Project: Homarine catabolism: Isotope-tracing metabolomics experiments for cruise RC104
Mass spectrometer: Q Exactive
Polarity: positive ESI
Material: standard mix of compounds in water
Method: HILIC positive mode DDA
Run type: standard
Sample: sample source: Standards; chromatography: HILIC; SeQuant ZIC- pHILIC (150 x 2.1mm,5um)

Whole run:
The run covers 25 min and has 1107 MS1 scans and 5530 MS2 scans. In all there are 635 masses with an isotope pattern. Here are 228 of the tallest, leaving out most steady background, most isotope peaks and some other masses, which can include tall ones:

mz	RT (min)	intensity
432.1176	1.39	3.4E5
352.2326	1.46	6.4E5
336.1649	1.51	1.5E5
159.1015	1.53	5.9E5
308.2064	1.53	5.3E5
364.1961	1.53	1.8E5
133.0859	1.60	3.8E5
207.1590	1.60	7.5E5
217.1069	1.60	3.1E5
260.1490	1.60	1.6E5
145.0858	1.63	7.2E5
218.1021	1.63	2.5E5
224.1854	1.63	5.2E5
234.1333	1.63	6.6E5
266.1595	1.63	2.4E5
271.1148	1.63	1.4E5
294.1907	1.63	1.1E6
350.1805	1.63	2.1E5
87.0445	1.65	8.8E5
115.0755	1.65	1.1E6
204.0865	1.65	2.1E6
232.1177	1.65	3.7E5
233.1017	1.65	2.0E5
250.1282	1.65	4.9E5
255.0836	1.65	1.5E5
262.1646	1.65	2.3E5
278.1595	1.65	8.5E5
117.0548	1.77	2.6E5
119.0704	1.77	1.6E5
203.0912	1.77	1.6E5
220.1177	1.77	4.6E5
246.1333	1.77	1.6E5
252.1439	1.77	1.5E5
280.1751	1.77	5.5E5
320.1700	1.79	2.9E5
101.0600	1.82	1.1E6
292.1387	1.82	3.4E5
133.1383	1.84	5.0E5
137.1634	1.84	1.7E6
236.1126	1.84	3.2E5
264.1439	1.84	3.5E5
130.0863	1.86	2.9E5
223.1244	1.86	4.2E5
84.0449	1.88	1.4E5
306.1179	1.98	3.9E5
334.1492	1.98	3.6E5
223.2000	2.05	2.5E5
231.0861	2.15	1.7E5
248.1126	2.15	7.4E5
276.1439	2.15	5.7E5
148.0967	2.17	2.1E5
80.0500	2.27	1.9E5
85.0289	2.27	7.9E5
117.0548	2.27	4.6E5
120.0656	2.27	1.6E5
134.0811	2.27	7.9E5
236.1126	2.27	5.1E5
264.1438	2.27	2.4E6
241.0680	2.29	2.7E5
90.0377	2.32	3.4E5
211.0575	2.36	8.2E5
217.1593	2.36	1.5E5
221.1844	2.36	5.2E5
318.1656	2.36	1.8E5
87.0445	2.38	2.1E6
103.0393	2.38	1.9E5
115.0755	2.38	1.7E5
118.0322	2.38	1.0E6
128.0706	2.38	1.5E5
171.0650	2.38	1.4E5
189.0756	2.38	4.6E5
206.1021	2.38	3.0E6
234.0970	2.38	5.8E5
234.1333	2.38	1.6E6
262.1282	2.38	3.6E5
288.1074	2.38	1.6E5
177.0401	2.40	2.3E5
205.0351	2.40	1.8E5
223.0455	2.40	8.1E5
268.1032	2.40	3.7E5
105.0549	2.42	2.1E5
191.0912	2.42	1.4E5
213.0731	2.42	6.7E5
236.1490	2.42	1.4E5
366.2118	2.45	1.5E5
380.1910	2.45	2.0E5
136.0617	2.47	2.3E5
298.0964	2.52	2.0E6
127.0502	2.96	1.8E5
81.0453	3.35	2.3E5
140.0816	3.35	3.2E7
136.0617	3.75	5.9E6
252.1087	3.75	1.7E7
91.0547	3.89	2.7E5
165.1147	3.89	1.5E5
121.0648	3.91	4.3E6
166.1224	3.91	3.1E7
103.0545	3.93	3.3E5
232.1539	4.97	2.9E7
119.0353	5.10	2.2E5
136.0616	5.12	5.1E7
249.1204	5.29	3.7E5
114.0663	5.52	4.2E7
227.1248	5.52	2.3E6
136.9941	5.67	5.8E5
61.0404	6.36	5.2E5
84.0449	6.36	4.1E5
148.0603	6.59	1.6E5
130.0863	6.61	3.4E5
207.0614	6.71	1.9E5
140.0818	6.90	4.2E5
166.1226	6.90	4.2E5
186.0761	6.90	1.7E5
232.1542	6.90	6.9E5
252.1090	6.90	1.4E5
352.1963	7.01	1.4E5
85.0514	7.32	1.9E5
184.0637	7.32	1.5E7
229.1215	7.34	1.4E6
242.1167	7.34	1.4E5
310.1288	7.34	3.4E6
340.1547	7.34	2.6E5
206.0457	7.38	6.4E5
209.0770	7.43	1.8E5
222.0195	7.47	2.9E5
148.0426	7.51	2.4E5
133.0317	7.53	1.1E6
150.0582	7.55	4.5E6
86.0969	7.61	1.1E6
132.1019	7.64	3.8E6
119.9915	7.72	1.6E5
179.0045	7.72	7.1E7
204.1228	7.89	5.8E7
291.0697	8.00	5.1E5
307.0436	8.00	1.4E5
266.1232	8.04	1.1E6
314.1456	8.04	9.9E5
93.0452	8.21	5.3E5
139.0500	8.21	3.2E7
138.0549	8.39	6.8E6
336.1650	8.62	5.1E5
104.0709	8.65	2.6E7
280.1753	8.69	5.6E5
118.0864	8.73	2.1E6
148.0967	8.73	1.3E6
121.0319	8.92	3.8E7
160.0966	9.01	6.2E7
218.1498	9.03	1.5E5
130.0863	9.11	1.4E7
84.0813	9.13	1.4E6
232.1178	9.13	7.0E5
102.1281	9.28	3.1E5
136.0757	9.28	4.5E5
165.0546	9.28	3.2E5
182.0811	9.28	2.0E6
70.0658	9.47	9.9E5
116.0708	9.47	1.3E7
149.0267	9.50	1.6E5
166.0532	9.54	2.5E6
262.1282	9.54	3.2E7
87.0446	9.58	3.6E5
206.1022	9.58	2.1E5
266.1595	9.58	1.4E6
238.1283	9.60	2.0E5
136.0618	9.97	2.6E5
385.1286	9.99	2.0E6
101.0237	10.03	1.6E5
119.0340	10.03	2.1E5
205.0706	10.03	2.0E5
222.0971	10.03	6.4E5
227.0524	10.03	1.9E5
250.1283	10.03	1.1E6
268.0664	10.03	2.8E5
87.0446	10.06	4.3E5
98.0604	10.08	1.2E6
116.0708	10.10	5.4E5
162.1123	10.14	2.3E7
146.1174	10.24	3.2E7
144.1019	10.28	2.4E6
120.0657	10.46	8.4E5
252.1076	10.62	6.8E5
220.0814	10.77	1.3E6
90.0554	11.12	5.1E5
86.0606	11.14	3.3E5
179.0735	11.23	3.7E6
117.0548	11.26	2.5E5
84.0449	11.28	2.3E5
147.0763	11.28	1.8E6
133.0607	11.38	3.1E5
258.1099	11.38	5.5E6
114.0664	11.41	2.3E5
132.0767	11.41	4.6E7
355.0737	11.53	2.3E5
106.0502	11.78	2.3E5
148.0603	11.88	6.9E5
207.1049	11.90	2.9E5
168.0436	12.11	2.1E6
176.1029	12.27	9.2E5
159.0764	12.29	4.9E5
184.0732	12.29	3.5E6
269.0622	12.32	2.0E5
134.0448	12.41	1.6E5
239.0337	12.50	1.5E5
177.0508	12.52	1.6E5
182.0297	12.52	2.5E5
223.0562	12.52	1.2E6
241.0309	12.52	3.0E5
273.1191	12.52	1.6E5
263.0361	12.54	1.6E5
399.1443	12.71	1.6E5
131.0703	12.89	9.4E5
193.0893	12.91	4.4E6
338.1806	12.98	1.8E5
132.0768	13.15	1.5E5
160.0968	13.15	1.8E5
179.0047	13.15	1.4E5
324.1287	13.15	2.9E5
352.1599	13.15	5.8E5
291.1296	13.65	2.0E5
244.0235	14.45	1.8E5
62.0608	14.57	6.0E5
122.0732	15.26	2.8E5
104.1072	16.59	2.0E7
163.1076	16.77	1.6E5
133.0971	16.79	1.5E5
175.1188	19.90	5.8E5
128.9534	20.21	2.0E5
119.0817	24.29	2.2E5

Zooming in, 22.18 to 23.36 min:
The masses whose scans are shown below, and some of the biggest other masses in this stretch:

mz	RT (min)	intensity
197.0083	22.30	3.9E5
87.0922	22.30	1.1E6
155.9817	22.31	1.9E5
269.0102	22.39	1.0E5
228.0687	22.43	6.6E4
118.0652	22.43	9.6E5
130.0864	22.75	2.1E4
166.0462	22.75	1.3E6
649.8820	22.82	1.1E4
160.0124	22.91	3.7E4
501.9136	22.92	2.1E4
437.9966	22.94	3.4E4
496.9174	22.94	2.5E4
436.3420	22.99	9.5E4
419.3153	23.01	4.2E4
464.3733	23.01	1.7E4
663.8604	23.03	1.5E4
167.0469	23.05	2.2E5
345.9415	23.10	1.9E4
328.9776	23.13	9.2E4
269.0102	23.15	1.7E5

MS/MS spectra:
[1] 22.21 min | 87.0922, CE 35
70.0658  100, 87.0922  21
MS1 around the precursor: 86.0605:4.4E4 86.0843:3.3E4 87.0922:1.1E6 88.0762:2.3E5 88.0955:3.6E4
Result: C4H11N2+; most likely C4H10N2 as [M+H]+. No structure assigned.
Assigned peaks:
- 70.0658 = C4H8N+
- 87.0922 = C4H11N2+ precursor

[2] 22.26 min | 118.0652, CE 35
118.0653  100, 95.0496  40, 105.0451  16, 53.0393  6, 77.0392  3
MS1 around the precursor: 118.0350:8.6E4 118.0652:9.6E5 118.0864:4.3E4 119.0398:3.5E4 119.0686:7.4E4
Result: Ion formula probably C8H8N+.

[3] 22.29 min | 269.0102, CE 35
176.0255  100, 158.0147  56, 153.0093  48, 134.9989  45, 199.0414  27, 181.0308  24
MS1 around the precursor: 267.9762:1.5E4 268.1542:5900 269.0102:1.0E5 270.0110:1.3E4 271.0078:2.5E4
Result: Reads as metal adduct ion.

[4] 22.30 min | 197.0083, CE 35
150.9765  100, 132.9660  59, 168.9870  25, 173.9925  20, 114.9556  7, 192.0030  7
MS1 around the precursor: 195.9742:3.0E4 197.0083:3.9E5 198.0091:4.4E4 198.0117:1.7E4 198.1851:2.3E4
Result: Reads as inorganic or metal-containing ion.

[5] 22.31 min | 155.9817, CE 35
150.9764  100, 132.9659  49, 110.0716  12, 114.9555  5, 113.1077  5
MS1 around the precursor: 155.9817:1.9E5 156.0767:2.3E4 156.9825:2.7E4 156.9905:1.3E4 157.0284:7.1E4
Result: Reads as inorganic or metal-containing ion.

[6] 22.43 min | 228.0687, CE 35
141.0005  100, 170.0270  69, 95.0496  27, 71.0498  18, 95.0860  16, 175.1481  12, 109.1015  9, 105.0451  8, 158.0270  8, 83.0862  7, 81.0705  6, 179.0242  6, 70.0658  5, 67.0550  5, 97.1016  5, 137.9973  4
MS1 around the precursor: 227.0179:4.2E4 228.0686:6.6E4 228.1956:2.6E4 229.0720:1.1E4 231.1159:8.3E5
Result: C10H14NO3S+; most likely C10H13NO3S as [M+H]+. No structure assigned. Class: Benzene and substituted derivatives.
Assigned peaks:
- 67.0550 = C5H7+
- 70.0658 = C4H8N+
- 71.0498 = C4H7O+
- 81.0705 = C6H9+
- 83.0862 = C6H11+
- 95.0496 = C6H7O+
- 95.0860 = C7H11+
- 97.1016 = C7H13+
- 109.1015 = C8H13+
- 141.0005 = C6H5O2S+
- 158.0270 = C6H8NO2S+
- 170.0270 = C7H8NO2S+
Structure candidates for C10H13NO3S [M+H]+, most likely first:
- N-(3-oxobutyl)benzenesulfonamide, CC(=O)CCNS(=O)(=O)c1ccccc1 0.16
- not listed 0.84

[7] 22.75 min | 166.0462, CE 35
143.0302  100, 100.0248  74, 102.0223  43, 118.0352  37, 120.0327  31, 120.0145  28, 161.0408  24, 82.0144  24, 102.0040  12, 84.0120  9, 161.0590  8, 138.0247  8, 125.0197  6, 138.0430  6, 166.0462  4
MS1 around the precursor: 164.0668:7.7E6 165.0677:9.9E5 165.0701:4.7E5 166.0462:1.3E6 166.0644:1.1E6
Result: Likely magnesium adduct ion: MgC5H8N3O2+.

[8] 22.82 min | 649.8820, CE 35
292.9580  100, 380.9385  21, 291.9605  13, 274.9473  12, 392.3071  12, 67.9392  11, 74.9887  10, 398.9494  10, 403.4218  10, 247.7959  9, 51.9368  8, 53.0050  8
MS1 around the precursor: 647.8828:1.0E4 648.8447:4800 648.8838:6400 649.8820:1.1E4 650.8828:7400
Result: Reads as inorganic or metal-containing ion.

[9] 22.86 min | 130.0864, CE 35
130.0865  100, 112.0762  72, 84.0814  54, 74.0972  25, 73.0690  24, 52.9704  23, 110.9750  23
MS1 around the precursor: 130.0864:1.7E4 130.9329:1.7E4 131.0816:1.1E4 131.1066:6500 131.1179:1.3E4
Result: C6H12NO2+; most likely C6H11NO2 as [M+H]+. No structure assigned.
Assigned peaks:
- 74.0972 = C4H12N+
- 84.0814 = C5H10N+
- 112.0762 = C6H10NO+
- 130.0865 = C6H12NO2+ precursor
Structure candidates for C6H11NO2 [M+H]+, most likely first:
- Nipecotic acid, O=C(O)C1CCCNC1 0.41
- Isonipecotic acid, O=C(O)C1CCNCC1 0.04
- not listed 0.55

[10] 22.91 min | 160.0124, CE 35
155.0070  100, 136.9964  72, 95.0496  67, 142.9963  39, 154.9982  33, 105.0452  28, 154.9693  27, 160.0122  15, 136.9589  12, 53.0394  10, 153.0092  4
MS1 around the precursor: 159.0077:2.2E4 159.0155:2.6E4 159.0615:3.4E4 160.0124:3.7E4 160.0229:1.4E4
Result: No confident formula. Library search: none.

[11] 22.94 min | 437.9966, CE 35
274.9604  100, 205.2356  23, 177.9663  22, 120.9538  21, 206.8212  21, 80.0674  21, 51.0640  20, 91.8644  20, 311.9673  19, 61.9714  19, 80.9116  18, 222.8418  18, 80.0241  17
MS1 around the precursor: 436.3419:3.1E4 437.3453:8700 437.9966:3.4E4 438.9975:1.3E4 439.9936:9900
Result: Reads as inorganic or metal-containing ion.

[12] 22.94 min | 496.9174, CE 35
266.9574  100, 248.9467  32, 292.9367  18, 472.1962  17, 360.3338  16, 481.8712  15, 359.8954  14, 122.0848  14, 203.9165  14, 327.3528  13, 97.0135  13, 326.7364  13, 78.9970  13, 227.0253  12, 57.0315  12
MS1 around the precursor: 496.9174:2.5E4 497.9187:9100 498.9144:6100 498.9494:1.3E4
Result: Reads as inorganic or metal-containing ion. This scan alone may not settle the call.

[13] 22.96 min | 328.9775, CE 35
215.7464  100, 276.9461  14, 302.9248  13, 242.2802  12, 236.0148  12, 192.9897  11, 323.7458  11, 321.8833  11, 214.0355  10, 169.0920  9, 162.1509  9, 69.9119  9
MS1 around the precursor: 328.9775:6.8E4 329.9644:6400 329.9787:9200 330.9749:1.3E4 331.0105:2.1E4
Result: Reads as inorganic or metal-containing ion. This scan alone may not settle the call.

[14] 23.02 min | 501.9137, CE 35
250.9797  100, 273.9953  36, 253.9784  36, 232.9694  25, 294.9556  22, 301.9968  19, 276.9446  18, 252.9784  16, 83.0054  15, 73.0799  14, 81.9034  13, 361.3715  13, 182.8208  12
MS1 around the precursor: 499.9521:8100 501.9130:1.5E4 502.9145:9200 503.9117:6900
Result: Reads as inorganic or metal-containing ion.

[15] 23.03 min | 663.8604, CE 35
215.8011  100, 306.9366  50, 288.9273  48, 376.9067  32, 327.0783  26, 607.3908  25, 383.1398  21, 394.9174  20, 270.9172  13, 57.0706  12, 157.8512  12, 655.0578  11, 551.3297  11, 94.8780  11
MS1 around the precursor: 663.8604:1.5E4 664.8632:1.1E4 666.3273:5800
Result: Reads as inorganic or metal-containing ion.

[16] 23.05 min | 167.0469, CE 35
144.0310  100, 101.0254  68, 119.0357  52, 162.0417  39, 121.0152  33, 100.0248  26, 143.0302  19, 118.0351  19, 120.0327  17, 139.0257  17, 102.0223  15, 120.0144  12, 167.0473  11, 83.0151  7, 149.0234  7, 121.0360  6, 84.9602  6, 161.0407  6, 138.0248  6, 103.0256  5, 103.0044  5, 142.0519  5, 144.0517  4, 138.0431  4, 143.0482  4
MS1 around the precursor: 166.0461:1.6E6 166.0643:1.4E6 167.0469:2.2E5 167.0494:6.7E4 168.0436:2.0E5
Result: No confident formula. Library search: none.

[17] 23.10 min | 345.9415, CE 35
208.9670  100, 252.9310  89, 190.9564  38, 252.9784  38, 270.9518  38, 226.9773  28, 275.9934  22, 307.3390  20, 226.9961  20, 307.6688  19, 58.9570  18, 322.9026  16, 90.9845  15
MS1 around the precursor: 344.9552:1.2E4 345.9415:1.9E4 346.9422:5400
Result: Reads as inorganic or metal-containing ion.

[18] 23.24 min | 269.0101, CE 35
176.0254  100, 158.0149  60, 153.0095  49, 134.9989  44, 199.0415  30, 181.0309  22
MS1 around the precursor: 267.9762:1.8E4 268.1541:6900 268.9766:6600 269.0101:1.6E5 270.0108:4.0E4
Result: Reads as metal adduct ion.

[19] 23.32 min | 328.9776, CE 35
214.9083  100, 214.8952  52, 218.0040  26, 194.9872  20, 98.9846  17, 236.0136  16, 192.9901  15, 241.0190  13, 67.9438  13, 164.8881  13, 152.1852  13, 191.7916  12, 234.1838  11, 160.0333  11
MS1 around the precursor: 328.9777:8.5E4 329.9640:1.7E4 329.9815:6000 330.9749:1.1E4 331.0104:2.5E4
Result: Reads as inorganic or metal-containing ion. This scan alone may not settle the call.

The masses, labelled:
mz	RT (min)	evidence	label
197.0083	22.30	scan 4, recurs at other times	probably an inorganic or metal-containing ion (perhaps background, or a peak's tail)
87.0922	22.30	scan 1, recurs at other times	probably C4H10N2 [M+H]+ (perhaps background, or a peak's tail)
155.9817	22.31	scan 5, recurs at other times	probably an inorganic or metal-containing ion (perhaps background, or a peak's tail)
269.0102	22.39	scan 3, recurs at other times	probably a metal adduct ion (perhaps background, or a peak's tail)
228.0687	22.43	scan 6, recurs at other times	probably C10H13NO3S [M+H]+ (perhaps background, or a peak's tail)
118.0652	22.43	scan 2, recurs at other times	tentatively C8H8N+ (perhaps background, or a peak's tail)
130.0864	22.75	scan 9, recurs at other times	probably C6H11NO2 [M+H]+ (perhaps background, or a peak's tail)
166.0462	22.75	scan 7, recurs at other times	probably a magnesium adduct ion (perhaps background, or a peak's tail)
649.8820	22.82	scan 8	probably an inorganic or metal-containing ion
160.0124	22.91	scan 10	unknown
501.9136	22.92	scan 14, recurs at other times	probably an inorganic or metal-containing ion (perhaps background, or a peak's tail)
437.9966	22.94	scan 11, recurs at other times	probably an inorganic or metal-containing ion (perhaps background, or a peak's tail)
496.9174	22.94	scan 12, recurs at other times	probably an inorganic or metal-containing ion (perhaps background, or a peak's tail)
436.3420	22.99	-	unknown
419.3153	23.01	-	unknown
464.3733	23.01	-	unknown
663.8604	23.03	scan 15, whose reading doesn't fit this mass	unknown
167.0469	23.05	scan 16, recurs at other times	unknown (perhaps background, or a peak's tail)
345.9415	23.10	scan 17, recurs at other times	probably an inorganic or metal-containing ion (perhaps background, or a peak's tail)
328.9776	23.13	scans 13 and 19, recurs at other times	probably an inorganic or metal-containing ion (perhaps background, or a peak's tail)
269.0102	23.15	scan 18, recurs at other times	probably a metal adduct ion (perhaps background, or a peak's tail)